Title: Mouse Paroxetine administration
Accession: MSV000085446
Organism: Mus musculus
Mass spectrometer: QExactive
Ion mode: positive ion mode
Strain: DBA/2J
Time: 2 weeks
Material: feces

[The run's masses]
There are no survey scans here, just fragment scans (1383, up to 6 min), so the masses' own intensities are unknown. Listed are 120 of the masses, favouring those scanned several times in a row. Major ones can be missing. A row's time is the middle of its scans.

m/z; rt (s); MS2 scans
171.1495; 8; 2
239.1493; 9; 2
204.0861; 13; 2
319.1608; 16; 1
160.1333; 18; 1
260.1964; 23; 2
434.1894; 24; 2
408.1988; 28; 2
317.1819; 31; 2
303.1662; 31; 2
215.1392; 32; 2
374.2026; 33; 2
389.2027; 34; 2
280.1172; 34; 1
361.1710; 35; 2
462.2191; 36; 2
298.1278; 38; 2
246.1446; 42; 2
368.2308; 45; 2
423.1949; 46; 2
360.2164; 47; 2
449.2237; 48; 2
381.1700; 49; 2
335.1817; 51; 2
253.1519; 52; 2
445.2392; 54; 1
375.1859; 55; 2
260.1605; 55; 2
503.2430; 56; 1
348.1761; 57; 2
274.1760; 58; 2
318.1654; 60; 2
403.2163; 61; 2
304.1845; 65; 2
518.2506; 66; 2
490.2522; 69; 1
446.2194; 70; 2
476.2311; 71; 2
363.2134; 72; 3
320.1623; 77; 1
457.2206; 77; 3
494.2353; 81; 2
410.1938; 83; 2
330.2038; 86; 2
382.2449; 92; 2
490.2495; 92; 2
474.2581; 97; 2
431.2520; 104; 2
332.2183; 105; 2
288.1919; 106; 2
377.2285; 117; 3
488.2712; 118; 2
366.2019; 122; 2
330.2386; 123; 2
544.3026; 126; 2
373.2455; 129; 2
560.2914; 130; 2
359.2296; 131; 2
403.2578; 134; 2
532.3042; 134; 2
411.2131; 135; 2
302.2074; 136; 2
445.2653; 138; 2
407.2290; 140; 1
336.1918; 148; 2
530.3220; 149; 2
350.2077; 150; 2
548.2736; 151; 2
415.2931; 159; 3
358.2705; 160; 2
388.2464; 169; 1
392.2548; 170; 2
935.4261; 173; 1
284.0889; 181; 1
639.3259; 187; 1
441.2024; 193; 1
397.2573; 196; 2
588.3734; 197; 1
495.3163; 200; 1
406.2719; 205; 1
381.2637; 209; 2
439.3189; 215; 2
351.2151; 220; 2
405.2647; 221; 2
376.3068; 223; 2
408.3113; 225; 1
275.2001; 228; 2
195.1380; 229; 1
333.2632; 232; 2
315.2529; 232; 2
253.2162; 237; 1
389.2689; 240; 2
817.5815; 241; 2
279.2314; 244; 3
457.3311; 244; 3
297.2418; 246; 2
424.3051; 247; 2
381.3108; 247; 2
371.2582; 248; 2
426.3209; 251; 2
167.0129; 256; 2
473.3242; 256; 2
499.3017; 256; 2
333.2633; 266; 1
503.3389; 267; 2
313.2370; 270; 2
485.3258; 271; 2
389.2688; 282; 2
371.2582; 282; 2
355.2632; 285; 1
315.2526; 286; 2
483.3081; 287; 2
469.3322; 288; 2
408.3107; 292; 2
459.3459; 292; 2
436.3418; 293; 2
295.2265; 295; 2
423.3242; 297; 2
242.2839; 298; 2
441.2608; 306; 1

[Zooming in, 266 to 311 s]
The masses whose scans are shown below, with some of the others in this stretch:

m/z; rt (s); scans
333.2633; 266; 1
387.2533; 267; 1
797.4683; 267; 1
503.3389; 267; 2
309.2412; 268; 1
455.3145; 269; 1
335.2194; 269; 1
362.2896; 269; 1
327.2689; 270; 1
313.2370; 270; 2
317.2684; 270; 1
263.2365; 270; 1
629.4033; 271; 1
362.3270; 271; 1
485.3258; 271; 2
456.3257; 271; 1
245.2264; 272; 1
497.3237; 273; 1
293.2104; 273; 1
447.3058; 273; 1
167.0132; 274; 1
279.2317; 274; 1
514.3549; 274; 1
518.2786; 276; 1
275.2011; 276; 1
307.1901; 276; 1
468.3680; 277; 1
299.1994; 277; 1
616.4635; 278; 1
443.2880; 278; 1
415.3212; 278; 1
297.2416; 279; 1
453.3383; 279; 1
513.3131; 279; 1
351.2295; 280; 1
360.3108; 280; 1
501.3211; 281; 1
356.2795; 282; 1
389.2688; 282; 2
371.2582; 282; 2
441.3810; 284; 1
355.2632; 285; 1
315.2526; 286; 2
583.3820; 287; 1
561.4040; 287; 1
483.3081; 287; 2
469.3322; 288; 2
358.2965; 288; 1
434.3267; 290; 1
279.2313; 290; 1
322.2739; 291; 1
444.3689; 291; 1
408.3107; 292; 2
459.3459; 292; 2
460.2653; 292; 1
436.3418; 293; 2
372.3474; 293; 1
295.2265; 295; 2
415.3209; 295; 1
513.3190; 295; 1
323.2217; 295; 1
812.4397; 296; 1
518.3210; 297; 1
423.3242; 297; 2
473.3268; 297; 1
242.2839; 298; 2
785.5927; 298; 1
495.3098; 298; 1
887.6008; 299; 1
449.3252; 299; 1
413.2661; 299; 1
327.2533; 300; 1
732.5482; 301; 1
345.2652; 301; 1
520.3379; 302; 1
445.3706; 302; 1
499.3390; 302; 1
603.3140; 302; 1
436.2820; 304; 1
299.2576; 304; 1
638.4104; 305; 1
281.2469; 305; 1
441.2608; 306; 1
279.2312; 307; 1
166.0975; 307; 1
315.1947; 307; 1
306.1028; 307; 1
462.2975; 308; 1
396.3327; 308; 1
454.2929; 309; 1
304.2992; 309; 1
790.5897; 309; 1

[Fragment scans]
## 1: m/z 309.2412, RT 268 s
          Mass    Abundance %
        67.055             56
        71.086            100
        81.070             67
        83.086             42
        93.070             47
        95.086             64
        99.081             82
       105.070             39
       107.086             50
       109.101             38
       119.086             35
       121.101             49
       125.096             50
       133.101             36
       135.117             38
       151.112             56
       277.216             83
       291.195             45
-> Composition C19H33O3+; not identified further. Confidence 1.00.
Fragment ions:
  67.055: C5H7+
  71.086: C5H11+
  81.070: C6H9+
  83.086: C6H11+
  93.070: C7H9+
  95.086: C7H11+
  99.081: C6H11O+
  105.070: C8H9+
  107.086: C8H11+
  109.101: C8H13+
  119.086: C9H11+
  121.101: C9H13+
  125.096: C8H13O+
  133.101: C10H13+
  135.117: C10H15+
  151.112: C10H15O+
  277.216: C18H29O2+ loss of CH4O

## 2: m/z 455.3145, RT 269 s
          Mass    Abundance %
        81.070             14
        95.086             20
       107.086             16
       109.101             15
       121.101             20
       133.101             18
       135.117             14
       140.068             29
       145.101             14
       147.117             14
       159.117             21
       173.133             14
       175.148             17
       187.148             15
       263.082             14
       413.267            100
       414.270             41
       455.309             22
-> Composition C29H43O4+; not identified further. A better scan would help confirm this. Confidence 0.96.
Fragment ions:
  81.070: C6H9+
  95.086: C7H11+
  107.086: C8H11+
  109.101: C8H13+
  121.101: C9H13+
  133.101: C10H13+
  135.117: C10H15+
  145.101: C11H13+
  147.117: C11H15+
  159.117: C12H15+
  173.133: C13H17+
  175.148: C13H19+
  187.148: C14H19+
  413.267: C26H37O4+ loss of C3H6

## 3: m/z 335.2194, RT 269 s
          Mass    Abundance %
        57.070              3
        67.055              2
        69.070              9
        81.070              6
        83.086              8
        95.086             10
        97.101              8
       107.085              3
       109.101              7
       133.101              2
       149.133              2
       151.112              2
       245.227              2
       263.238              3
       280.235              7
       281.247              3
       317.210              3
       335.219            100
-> C18H32NaO4+; most likely C18H32O4 as [M+Na]+. No structure assigned. Confidence 0.81.
Fragment ions:
  57.070: C4H9+
  67.055: C5H7+
  69.070: C5H9+
  81.070: C6H9+
  83.086: C6H11+
  95.086: C7H11+
  97.101: C7H13+
  107.085: C8H11+
  109.101: C8H13+
  133.101: C10H13+
  149.133: C11H17+
  151.112: C10H15O+
  317.210: C18H30NaO3+ loss of H2O
  335.219: precursor

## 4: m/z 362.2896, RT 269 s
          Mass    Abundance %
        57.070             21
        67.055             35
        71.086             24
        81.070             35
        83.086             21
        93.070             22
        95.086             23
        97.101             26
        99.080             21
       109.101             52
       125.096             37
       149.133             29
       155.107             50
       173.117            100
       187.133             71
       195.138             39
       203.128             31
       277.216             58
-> C19H40NO5+; most likely C19H36O5 as [M+NH4]+. No structure assigned. Confidence 0.97.
Fragment ions:
  57.070: C4H9+
  67.055: C5H7+
  71.086: C5H11+
  81.070: C6H9+
  83.086: C6H11+
  93.070: C7H9+
  95.086: C7H11+
  97.101: C7H13+
  99.080: C6H11O+
  109.101: C8H13+
  125.096: C8H13O+
  149.133: C11H17+
  155.107: C9H15O2+
  173.117: C9H17O3+
  187.133: C10H19O3+
  195.138: C12H19O2+
  203.128: C10H19O4+
  277.216: C18H29O2+

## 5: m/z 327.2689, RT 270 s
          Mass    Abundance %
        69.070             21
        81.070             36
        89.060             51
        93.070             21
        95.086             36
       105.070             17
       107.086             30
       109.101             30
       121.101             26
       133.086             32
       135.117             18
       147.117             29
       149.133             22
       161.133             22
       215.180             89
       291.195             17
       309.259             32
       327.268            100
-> Best ion formula, uncertain: C23H35O+. Confidence 0.78.
Fragment ions:
  69.070: C5H9+
  81.070: C6H9+
  93.070: C7H9+
  95.086: C7H11+
  105.070: C8H9+
  107.086: C8H11+
  109.101: C8H13+
  121.101: C9H13+
  135.117: C10H15+
  147.117: C11H15+
  149.133: C11H17+
  161.133: C12H17+
  215.180: C16H23+
  309.259: C23H33+ loss of H2O
  327.268: precursor

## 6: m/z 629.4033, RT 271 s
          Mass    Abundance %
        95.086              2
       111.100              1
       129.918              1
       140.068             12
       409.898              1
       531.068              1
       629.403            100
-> Composition C35H58NaO8+; not identified further. Another ion of the same compound would help confirm this.

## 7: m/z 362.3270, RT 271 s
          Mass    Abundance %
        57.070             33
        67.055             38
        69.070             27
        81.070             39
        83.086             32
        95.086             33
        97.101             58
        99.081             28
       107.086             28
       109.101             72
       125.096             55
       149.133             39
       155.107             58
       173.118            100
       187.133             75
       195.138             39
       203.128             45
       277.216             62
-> C20H44NO4+; most likely C20H40O4 as [M+NH4]+. No structure assigned. A better scan would help confirm this. Confidence 0.84.
Fragment ions:
  57.070: C4H9+
  67.055: C5H7+
  69.070: C5H9+
  81.070: C6H9+
  83.086: C6H11+
  95.086: C7H11+
  97.101: C7H13+
  99.081: C6H11O+
  107.086: C8H11+
  109.101: C8H13+
  125.096: C8H13O+
  149.133: C11H17+
  155.107: C9H15O2+
  173.118: C9H17O3+
  187.133: C10H19O3+
  195.138: C12H19O2+

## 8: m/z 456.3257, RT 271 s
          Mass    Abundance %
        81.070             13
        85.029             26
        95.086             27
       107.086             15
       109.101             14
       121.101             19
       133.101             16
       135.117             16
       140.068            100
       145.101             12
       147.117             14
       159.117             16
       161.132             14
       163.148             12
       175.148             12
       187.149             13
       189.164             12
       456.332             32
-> Low-mass fragments fit 163.148 C12H19+, 161.132 C12H17+, 159.117 C12H15+, 147.117 C11H15+, 145.101 C11H13+, 135.117 C10H15+, 133.101 C10H13+, 121.101 C9H13+, 109.101 C8H13+, 107.086 C8H11+, 95.086 C7H11+, 85.029 C4H5O2+, 81.070 C6H9+. No formula scored well. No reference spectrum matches.

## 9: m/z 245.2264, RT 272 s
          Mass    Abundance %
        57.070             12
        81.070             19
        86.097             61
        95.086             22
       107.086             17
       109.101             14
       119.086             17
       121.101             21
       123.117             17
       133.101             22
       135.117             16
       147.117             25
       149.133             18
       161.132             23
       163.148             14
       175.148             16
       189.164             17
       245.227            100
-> Precursor loses C4H8 to 189.164. Low-mass fragments fit 163.148 C12H19+, 161.132 C12H17+, 149.133 C11H17+, 147.117 C11H15+, 135.117 C10H15+, 133.101 C10H13+, 123.117 C9H15+, 121.101 C9H13+, 119.086 C9H11+, 109.101 C8H13+, 107.086 C8H11+, 95.086 C7H11+, 81.070 C6H9+, 57.070 C4H9+. No formula scored well. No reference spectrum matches.

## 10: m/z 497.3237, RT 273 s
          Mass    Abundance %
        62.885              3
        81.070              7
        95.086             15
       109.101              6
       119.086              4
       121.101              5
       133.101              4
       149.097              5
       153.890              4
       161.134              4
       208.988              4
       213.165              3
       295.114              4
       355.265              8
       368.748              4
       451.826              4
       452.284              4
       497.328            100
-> Low-mass fragments fit 149.097 C10H13O+, 133.101 C10H13+, 121.101 C9H13+, 119.086 C9H11+, 109.101 C8H13+, 95.086 C7H11+, 81.070 C6H9+. No formula scored well. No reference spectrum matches.

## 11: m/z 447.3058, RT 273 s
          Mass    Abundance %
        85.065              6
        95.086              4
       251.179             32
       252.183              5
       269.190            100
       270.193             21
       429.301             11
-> Best ion formula, uncertain: C25H44NaO5+. Another ion of the same compound would help confirm this.

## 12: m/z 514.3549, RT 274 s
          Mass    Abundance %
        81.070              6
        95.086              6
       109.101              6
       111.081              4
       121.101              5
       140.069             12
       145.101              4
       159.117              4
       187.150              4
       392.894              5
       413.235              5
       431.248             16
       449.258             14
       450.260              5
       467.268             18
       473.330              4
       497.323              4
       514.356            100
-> Best ion formula, uncertain: C31H48NO5+. A better scan would help confirm this.

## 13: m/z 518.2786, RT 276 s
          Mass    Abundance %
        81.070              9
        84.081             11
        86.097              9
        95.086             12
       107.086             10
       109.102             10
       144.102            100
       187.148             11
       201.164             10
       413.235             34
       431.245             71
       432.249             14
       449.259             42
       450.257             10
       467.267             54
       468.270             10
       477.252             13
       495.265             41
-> Low-mass fragments fit 109.102 C8H13+, 107.086 C8H11+, 95.086 C7H11+, 86.097 C5H12N+, 84.081 C5H10N+, 81.070 C6H9+. Ranked ion formulas (unconfirmed): C25H44NO8S+, score 0.30. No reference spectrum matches.

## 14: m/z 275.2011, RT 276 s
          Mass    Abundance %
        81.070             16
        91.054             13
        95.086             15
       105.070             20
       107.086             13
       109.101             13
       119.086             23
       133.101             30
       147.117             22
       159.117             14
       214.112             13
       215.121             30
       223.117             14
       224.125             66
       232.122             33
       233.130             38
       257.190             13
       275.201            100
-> Composition C18H27O2+; not identified further. Confidence 1.00.
Fragment ions:
  81.070: C6H9+
  91.054: C7H7+
  95.086: C7H11+
  105.070: C8H9+
  107.086: C8H11+
  109.101: C8H13+
  119.086: C9H11+
  133.101: C10H13+
  147.117: C11H15+
  159.117: C12H15+
  257.190: C18H25O+ loss of H2O
  275.201: precursor

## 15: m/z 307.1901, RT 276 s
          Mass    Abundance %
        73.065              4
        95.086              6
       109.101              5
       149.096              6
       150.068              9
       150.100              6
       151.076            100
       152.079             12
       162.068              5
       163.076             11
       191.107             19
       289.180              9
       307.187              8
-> C18H27O4+; most likely C18H26O4 as [M+H]+. No structure assigned. Confidence 0.96.
Structure candidates for C18H26O4 [M+H]+, most likely first:
  48% 5'-Carboxy-gamma-chromanol, Cc1c(O)cc2c(c1C)OC(C)(CCCC(C)C(=O)O)CC2
  52% something else
Fragment ions:
  73.065: C4H9O+
  95.086: C7H11+
  109.101: C8H13+
  149.096: C10H13O+
  151.076: C9H11O2+
  163.076: C10H11O2+
  191.107: C12H15O2+
  289.180: C18H25O3+ loss of H2O
  307.187: precursor

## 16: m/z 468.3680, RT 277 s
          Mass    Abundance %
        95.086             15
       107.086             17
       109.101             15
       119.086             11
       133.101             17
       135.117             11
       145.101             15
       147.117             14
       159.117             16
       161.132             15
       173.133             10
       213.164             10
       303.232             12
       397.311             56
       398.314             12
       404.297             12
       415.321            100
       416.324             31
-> Likely trihydroxycholestanoic acid, CC(CCCC(C)C1CCC2C3C(O)CC4CC(O)CCC4(C)C3CC(O)C12C)C(=O)O (C27H46O5, [M+NH4]+). Confidence 0.75.
Structure candidates for C27H46O5 [M+NH4]+, most likely first:
  75% trihydroxycholestanoic acid, CC(CCCC(C)C1CCC2C3C(O)CC4CC(O)CCC4(C)C3CC(O)C12C)C(=O)O
  3% CC(CCCC(C)C1CC(O)C2C3C(O)CC4CC(O)CCC4(C)C3CCC12C)C(=O)O
  22% something else
Fragment ions:
  95.086: C7H11+
  107.086: C8H11+
  109.101: C8H13+
  119.086: C9H11+
  133.101: C10H13+
  135.117: C10H15+
  145.101: C11H13+
  147.117: C11H15+
  159.117: C12H15+
  161.132: C12H17+
  173.133: C13H17+
  213.164: C16H21+
  397.311: C27H41O2+
  415.321: C27H43O3+ loss of 2 H2O + NH3

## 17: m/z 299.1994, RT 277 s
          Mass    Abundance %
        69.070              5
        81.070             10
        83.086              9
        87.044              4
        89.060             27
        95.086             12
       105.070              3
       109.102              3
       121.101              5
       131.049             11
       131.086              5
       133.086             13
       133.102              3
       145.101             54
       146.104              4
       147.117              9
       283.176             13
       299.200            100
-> C20H27O2+; most likely C20H26O2 as [M+H]+. No structure assigned. Confidence 0.72.
Structure candidates, most likely first:
  17% CC(C)(O)c1ccc2c(c1)CCC1C(C)(C(=O)O)CCCC21C as [M+H-H2O]+
  12% C=C(C)c1ccc2c(c1)CCC1C(C)(C(=O)O)CCCC21C as [M+H]+
  7% C=CCc1ccc2c(c1)CCC1C(C)(C(=O)O)CCCC21C as [M+H]+
  64% something else
Fragment ions:
  69.070: C5H9+
  81.070: C6H9+
  83.086: C6H11+
  87.044: C4H7O2+
  95.086: C7H11+
  105.070: C8H9+
  109.102: C8H13+
  121.101: C9H13+
  131.049: C9H7O+
  131.086: C10H11+
  133.102: C10H13+
  145.101: C11H13+
  147.117: C11H15+
  299.200: precursor

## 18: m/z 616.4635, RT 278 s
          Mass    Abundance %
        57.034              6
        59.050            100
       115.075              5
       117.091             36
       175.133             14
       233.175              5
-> Likely PPG (10), CC(O)COC(C)COC(C)COC(C)COC(C)COC(C)COC(C)COC(C)COC(C)COC(C)CO (C30H62O11, [M+NH4]+). Confidence 0.81.
Structure candidates for C30H62O11 [M+NH4]+, most likely first:
  81% PPG (10), CC(O)COC(C)COC(C)COC(C)COC(C)COC(C)COC(C)COC(C)COC(C)COC(C)CO
  6% CC(O)COC(C)COC(C)COC(C)COC(C)COCC(C)OCC(C)OCC(C)OCC(C)OCC(C)O
  13% something else
Fragment ions:
  57.034: C3H5O+
  59.050: C3H7O+
  115.075: C6H11O2+
  117.091: C6H13O2+
  175.133: C9H19O3+
  233.175: C12H25O4+

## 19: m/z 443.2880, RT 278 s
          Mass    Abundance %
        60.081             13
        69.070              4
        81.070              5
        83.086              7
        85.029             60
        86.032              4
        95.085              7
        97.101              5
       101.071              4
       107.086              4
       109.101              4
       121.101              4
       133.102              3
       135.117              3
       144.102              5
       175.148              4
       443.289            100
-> Best ion formula, uncertain: C24H40N2NaO4+. Another ion of the same compound would help confirm this. Confidence 0.73.
Fragment ions:
  60.081: C3H10N+
  69.070: C5H9+
  81.070: C6H9+
  83.086: C6H11+
  85.029: C4H5O2+
  95.085: C7H11+
  97.101: C7H13+
  101.071: C4H9N2O+
  107.086: C8H11+
  109.101: C8H13+
  121.101: C9H13+
  133.102: C10H13+
  135.117: C10H15+
  144.102: C7H14NO2+
  175.148: C13H19+
  443.289: precursor

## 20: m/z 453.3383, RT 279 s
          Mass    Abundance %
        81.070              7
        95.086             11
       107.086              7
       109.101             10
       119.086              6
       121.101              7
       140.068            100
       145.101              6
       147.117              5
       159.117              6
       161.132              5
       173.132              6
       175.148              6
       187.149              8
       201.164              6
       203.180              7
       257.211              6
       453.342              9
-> Best ion formula, uncertain: C30H45O3+. Another ion of the same compound would help confirm this. Much of the strong signal is not assigned to this ion.

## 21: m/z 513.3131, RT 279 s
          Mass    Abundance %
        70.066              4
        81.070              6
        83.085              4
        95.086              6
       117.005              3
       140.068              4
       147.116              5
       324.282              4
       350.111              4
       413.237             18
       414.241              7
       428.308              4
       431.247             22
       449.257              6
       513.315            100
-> Low-mass fragments fit 147.116 C11H15+, 95.086 C7H11+, 83.085 C6H11+, 81.070 C6H9+, 70.066 C4H8N+. No formula scored well. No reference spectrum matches.

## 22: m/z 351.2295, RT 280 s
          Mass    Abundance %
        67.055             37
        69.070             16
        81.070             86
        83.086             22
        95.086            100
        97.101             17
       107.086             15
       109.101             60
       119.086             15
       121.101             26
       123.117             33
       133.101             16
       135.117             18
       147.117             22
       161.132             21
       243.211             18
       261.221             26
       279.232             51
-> Best ion formula, uncertain: C24H31O2+. May be an in-source fragment. Confidence 0.64.
Fragment ions:
  67.055: C5H7+
  69.070: C5H9+
  81.070: C6H9+
  83.086: C6H11+
  95.086: C7H11+
  97.101: C7H13+
  107.086: C8H11+
  109.101: C8H13+
  119.086: C9H11+
  121.101: C9H13+
  123.117: C9H15+
  133.101: C10H13+
  135.117: C10H15+
  147.117: C11H15+
  161.132: C12H17+
  243.211: C18H27+

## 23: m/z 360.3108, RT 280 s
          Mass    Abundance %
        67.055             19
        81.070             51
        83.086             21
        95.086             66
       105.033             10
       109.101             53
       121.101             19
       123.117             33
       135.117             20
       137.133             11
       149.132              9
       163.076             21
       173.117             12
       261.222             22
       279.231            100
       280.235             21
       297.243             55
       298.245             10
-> C20H42NO4+; most likely C20H38O4 as [M+NH4]+. No structure assigned. Confidence 0.86.
Fragment ions:
  67.055: C5H7+
  81.070: C6H9+
  83.086: C6H11+
  95.086: C7H11+
  105.033: C7H5O+
  109.101: C8H13+
  121.101: C9H13+
  123.117: C9H15+
  135.117: C10H15+
  137.133: C10H17+
  149.132: C11H17+
  173.117: C9H17O3+
  261.222: C18H29O+
  279.231: C18H31O2+
  297.243: C18H33O3+

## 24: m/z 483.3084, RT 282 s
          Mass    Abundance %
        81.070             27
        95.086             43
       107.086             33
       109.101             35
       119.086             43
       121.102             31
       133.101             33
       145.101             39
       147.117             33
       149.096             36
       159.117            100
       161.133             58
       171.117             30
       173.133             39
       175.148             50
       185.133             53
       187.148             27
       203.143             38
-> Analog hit: a known compound | C#CCOC(=O)C1(C)CCC2(C)CCC3(C)C(=C2C1)CC(=O)C1C2(C)CCC(OC(C)=O)C(C)(C)C2CCC13C | [M+H]+ | delta -68.0626 | -C5H8. Ion C30H43O5+, neutral C30H42O5. The link is tentative.
Fragment ions:
  81.070: C6H9+
  95.086: C7H11+
  107.086: C8H11+
  109.101: C8H13+
  119.086: C9H11+
  121.102: C9H13+
  133.101: C10H13+
  145.101: C11H13+
  147.117: C11H15+
  149.096: C10H13O+
  159.117: C12H15+
  161.133: C12H17+
  171.117: C13H15+
  173.133: C13H17+
  175.148: C13H19+
  185.133: C14H17+
  187.148: C14H19+
  203.143: C14H19O+

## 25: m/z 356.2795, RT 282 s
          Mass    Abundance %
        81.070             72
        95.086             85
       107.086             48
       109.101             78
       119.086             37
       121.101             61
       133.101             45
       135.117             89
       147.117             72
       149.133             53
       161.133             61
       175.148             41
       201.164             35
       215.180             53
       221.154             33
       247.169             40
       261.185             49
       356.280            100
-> Best ion formula, uncertain: C20H38NO4+. Confidence 0.70.
Fragment ions:
  81.070: C6H9+
  95.086: C7H11+
  107.086: C8H11+
  109.101: C8H13+
  119.086: C9H11+
  121.101: C9H13+
  133.101: C10H13+
  135.117: C10H15+
  147.117: C11H15+
  149.133: C11H17+
  161.133: C12H17+
  175.148: C13H19+
  261.185: C17H25O2+
  356.280: precursor

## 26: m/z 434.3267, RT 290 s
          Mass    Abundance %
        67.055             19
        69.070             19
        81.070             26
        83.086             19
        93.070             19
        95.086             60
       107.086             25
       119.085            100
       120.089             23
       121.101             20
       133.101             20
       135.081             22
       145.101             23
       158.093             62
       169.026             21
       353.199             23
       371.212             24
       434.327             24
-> Composition C26H44NO4+; not identified further. Confidence 0.99.
Fragment ions:
  67.055: C5H7+
  69.070: C5H9+
  81.070: C6H9+
  83.086: C6H11+
  93.070: C7H9+
  95.086: C7H11+
  107.086: C8H11+
  119.085: C9H11+
  121.101: C9H13+
  133.101: C10H13+
  135.081: C9H11O+
  145.101: C11H13+
  434.327: precursor

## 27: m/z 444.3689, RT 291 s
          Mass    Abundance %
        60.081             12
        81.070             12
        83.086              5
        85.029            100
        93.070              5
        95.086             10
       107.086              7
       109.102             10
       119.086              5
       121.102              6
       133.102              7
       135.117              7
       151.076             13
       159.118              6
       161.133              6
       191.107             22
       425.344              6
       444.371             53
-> Lipid: CAR 18:0;O (C25H49NO5, [M+H]+). Only the carbons, unsaturation and extra oxygens of the chain are known.
Fragment ions:
  60.081: C3H10N+
  81.070: C6H9+
  83.086: C6H11+
  85.029: C4H5O2+
  93.070: C7H9+
  95.086: C7H11+
  107.086: C8H11+
  109.102: C8H13+
  119.086: C9H11+
  121.102: C9H13+
  133.102: C10H13+
  135.117: C10H15+
  151.076: C9H11O2+
  159.118: C12H15+
  161.133: C12H17+
  191.107: C12H15O2+
  444.371: precursor

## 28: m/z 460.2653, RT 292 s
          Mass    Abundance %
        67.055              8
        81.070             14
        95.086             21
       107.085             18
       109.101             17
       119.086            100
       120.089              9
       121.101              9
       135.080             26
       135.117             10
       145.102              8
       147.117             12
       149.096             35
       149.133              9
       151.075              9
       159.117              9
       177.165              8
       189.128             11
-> Best ion formula, uncertain: C26H38NO6+. Confidence 0.72.
Fragment ions:
  67.055: C5H7+
  81.070: C6H9+
  95.086: C7H11+
  107.085: C8H11+
  109.101: C8H13+
  119.086: C9H11+
  121.101: C9H13+
  135.080: C9H11O+
  135.117: C10H15+
  145.102: C11H13+
  147.117: C11H15+
  149.096: C10H13O+
  149.133: C11H17+
  151.075: C9H11O2+
  159.117: C12H15+
  177.165: C13H21+
  189.128: C13H17O+

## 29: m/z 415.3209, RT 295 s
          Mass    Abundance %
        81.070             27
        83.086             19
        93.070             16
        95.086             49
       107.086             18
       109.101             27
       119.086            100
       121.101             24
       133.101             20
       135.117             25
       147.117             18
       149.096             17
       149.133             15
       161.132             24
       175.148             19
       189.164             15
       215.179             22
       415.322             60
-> Composition C27H43O3+; not identified further. Confidence 1.00.
Fragment ions:
  81.070: C6H9+
  83.086: C6H11+
  93.070: C7H9+
  95.086: C7H11+
  107.086: C8H11+
  109.101: C8H13+
  119.086: C9H11+
  121.101: C9H13+
  133.101: C10H13+
  135.117: C10H15+
  147.117: C11H15+
  149.096: C10H13O+
  149.133: C11H17+
  161.132: C12H17+
  175.148: C13H19+
  189.164: C14H21+
  215.179: C16H23+
  415.322: precursor

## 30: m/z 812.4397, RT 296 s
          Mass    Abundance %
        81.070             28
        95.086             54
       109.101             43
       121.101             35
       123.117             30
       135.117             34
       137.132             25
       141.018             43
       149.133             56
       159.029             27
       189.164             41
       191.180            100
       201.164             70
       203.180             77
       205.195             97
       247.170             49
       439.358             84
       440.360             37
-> C41H66NO15+; most likely C41H62O15 as [M+NH4]+. No structure assigned. Confidence 0.93. Class: Prenol lipids.
Structure candidates for C41H62O15 [M+NH4]+, most likely first:
  43% Betavulgaroside IV, CC1(C)CCC2(C(=O)O)CCC3(C)C(=CCC4C5(C)CCC(OC6OC(C(=O)O)C(O)C(OC(OCC(=O)O)C(O)C(=O)O)C6O)C(C)(C)C5CCC43C)C2C1
  7% CC1C(OC2OC(C(=O)O)C(O)C(O)C2OC2OC(C(=O)O)C(O)C(O)C2O)CCC2(C)C1CCC1(C)C2CC=C2C3CC(C)(C(=O)O)CCC3(C)CCC21C
  50% something else
Fragment ions:
  81.070: C6H9+
  95.086: C7H11+
  109.101: C8H13+
  121.101: C9H13+
  123.117: C9H15+
  135.117: C10H15+
  137.132: C10H17+
  141.018: C6H5O4+
  149.133: C11H17+
  159.029: C6H7O5+
  189.164: C14H21+
  191.180: C14H23+
  201.164: C15H21+
  203.180: C15H23+
  205.195: C15H25+
  247.170: C16H23O2+
  439.358: C30H47O2+

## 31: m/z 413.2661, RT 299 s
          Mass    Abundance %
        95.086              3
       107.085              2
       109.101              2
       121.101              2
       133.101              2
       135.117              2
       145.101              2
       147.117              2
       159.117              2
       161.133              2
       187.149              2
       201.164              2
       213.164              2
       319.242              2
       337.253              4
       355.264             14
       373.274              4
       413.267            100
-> Composition C24H38NaO4+; not identified further. Confidence 1.00.
Fragment ions:
  95.086: C7H11+
  107.085: C8H11+
  109.101: C8H13+
  121.101: C9H13+
  133.101: C10H13+
  135.117: C10H15+
  145.101: C11H13+
  147.117: C11H15+
  159.117: C12H15+
  161.133: C12H17+
  187.149: C14H19+
  201.164: C15H21+
  213.164: C16H21+
  337.253: C24H33O+
  355.264: C24H35O2+
  413.267: precursor

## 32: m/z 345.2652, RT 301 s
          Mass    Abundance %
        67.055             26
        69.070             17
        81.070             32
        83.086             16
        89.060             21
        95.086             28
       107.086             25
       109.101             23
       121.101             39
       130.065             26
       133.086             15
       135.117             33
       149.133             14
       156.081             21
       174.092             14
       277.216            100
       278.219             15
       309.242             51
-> Tentatively the lipid FA 18:1;O3 methyl ester (C19H36O5, [M+H]+). Confidence 0.50.
Fragment ions:
  67.055: C5H7+
  69.070: C5H9+
  81.070: C6H9+
  83.086: C6H11+
  95.086: C7H11+
  107.086: C8H11+
  109.101: C8H13+
  121.101: C9H13+
  135.117: C10H15+
  149.133: C11H17+
  277.216: C18H29O2+
  309.242: C19H33O3+ loss of 2 H2O

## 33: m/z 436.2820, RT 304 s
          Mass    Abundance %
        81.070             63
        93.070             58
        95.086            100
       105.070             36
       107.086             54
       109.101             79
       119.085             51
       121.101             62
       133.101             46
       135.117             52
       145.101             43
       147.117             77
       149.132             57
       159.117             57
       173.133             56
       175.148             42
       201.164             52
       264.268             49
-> Best ion formula, uncertain: C21H43NO6P+. Another ion of the same compound would help confirm this. Confidence 0.73.
Fragment ions:
  81.070: C6H9+
  93.070: C7H9+
  95.086: C7H11+
  105.070: C8H9+
  107.086: C8H11+
  109.101: C8H13+
  119.085: C9H11+
  121.101: C9H13+
  133.101: C10H13+
  135.117: C10H15+
  145.101: C11H13+
  147.117: C11H15+
  149.132: C11H17+
  159.117: C12H15+
  173.133: C13H17+
  175.148: C13H19+
  201.164: C15H21+
  264.268: C18H34N+

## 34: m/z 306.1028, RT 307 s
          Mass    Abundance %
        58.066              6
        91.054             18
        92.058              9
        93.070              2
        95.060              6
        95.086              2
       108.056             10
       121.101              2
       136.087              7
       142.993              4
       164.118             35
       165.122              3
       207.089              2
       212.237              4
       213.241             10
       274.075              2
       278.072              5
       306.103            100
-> Likely CCN(CC)c1nc(C)cc(OP(=S)(OC)OC)n1 (C11H20N3O3PS, [M+H]+). Confidence 0.71.
Structure candidates for C11H20N3O3PS [M+H]+, most likely first:
  71% CCN(CC)c1nc(C)cc(OP(=S)(OC)OC)n1
  29% something else
Fragment ions:
  58.066: C3H8N+
  91.054: C7H7+
  93.070: C7H9+
  95.060: C5H7N2+
  95.086: C7H11+
  108.056: C5H6N3+
  121.101: C9H13+
  136.087: C7H10N3+
  142.993: C2H8O3PS+
  164.118: C9H14N3+ from *c1cc(C)nc(N(CC)CC)n1
  207.089: C7H16N2O3P+ loss of C4H5NS
  278.072: C9H17N3O3PS+ loss of C2H4
  306.103: precursor

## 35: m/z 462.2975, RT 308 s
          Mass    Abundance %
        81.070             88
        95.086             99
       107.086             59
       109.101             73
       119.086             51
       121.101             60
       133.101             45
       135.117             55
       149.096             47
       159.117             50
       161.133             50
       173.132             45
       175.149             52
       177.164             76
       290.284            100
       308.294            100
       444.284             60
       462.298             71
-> Ranked ion formulas (unconfirmed): C23H45NO6P+, score 0.61; C30H40NO3+, score 0.24; C25H40N3O5+, score 0.13. If right, neutral C23H44NO6P, [M+H]+. Under C23H45NO6P+: fragments: 308.294 C20H38NO+, 290.284 C20H36N+, 177.164 C13H21+, 175.149 C13H19+, 173.132 C13H17+, 161.133 C12H17+, 159.117 C12H15+, 149.096 C10H13O+, 135.117 C10H15+, 133.101 C10H13+, 121.101 C9H13+, 119.086 C9H11+, 109.101 C8H13+, 107.086 C8H11+, 95.086 C7H11+, 81.070 C6H9+. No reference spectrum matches.

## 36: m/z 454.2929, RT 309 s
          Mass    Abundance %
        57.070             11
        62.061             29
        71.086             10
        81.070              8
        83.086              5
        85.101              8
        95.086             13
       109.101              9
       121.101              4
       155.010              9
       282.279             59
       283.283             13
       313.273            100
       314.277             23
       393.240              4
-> LPE 16:0, C21H44NO7P, [M+H]+; lysophosphatidylethanolamine by its class-specific fragments.
Fragment ions:
  57.070: C4H9+
  62.061: C2H8NO+
  71.086: C5H11+
  81.070: C6H9+
  83.086: C6H11+
  85.101: C6H13+
  95.086: C7H11+
  109.101: C8H13+
  121.101: C9H13+
  155.010: C3H8O5P+
  282.279: C18H36NO+
  313.273: C19H37O3+
  393.240: C19H38O6P+ loss of C2H7NO

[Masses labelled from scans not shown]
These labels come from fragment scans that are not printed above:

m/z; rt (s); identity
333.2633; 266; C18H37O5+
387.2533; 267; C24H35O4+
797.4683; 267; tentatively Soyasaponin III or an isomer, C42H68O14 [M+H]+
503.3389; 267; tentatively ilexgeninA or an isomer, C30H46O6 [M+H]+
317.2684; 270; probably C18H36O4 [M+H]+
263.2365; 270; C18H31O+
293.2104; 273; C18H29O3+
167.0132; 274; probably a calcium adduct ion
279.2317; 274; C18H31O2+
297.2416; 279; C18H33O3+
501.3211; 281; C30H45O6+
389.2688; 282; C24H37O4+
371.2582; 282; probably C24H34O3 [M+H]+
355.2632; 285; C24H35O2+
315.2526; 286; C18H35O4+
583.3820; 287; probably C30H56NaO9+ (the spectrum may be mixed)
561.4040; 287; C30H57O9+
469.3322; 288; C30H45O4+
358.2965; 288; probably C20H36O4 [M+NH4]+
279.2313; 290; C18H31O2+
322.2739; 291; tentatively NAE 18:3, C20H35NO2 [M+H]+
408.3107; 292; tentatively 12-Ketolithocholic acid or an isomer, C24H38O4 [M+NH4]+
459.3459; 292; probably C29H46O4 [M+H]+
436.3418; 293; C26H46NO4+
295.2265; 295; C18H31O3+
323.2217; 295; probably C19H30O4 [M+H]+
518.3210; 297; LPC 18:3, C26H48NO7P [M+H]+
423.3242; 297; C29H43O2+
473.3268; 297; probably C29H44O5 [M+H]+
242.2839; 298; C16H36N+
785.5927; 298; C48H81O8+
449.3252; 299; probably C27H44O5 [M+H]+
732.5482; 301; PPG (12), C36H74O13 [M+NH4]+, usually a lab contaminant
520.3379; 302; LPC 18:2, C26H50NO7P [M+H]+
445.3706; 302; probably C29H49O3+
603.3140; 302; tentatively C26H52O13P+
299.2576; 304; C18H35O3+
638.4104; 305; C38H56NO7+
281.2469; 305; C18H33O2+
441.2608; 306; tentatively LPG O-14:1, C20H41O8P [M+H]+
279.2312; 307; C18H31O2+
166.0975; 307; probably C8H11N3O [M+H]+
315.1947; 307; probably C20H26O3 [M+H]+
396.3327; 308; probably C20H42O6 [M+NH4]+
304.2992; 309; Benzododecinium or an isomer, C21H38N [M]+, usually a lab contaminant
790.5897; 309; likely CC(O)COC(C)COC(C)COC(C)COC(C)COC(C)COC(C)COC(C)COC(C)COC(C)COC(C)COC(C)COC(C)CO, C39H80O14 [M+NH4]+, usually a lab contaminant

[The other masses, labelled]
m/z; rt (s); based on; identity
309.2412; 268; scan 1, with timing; probably [M+H-2H2O]+ of the molecule that gives 362.2896 (C19H36O5)
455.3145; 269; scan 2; probably C29H43O4+
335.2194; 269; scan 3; probably C18H32O4 [M+Na]+
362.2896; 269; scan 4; probably C19H36O5 [M+NH4]+
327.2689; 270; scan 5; tentatively C23H35O+
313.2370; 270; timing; probably [M+H]+ of the molecule that gives 335.2194 (C18H32O4)
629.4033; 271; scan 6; probably C35H58NaO8+
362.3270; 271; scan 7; probably C20H40O4 [M+NH4]+
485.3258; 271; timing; probably [M+H-H2O]+ of the molecule that gives 503.3389 (tentatively ilexgeninA or an isomer)
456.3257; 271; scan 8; unassigned
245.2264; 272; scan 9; unassigned
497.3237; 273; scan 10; unassigned
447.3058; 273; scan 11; tentatively C25H44NaO5+
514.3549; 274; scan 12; tentatively C31H48NO5+
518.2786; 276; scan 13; unassigned
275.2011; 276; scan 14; C18H27O2+
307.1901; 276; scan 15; probably C18H26O4 [M+H]+
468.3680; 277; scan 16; likely trihydroxycholestanoic acid, C27H46O5 [M+NH4]+
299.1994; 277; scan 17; probably C20H26O2 [M+H]+
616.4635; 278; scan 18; likely PPG (10), C30H62O11 [M+NH4]+, usually a lab contaminant
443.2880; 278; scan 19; tentatively C24H40N2NaO4+
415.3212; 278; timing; probably [M+H-2H2O]+ of the molecule that gives 468.3680 (likely trihydroxycholestanoic acid)
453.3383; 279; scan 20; tentatively C30H45O3+ (the spectrum may be mixed)
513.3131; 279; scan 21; unassigned
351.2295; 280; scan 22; tentatively C24H31O2+
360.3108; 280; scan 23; probably C20H38O4 [M+NH4]+
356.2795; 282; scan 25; tentatively C20H38NO4+
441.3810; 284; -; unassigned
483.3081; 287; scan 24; probably C30H42O5 [M+H]+
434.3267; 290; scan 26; C26H44NO4+
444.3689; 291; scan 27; CAR 18:0;O, C25H49NO5 [M+H]+
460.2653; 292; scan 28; tentatively C26H38NO6+
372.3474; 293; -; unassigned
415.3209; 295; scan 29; C27H43O3+
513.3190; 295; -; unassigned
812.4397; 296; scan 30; probably C41H62O15 [M+NH4]+
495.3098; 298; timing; probably [M+Na]+ of the molecule that gives 473.3268 (C29H44O5)
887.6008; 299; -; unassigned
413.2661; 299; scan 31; C24H38NaO4+
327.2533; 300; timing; probably [M+H-H2O]+ of the molecule that gives 345.2652 (tentatively FA 18:1;O3 methyl ester)
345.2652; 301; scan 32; tentatively FA 18:1;O3 methyl ester, C19H36O5 [M+H]+
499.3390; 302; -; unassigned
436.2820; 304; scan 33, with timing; probably [M+H-H2O]+ of the molecule that gives 454.2929 (LPE 16:0)
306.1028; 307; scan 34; likely CCN(CC)c1nc(C)cc(OP(=S)(OC)OC)n1, C11H20N3O3PS [M+H]+
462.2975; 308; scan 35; unassigned
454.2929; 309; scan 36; LPE 16:0, C21H44NO7P [M+H]+

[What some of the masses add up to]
- At 267 s, 2 masses probably come from one molecule, tentatively ilexgeninA or an isomer (C30H46O6): 503.3389 [M+H]+ and 485.3258 [M+H-H2O]+.
- At 269 s, 2 masses probably come from one molecule, C18H32O4: 335.2194 [M+Na]+ and 313.2370 [M+H]+.
- At 269 s, 2 masses probably come from one molecule, C19H36O5: 362.2896 [M+NH4]+ and 309.2412 [M+H-2H2O]+.
- At 277 s, 2 masses probably come from one molecule, likely trihydroxycholestanoic acid (C27H46O5): 468.3680 [M+NH4]+ and 415.3212 [M+H-2H2O]+.
- At 297 s, 2 masses probably come from one molecule, C29H44O5: 473.3268 [M+H]+ and 495.3098 [M+Na]+.
- At 301 s, 2 masses probably come from one molecule, tentatively FA 18:1;O3 methyl ester (C19H36O5): 345.2652 [M+H]+ and 327.2533 [M+H-H2O]+.
- At 309 s, 2 masses probably come from one molecule, LPE 16:0 (C21H44NO7P): 454.2929 [M+H]+ and 436.2820 [M+H-H2O]+.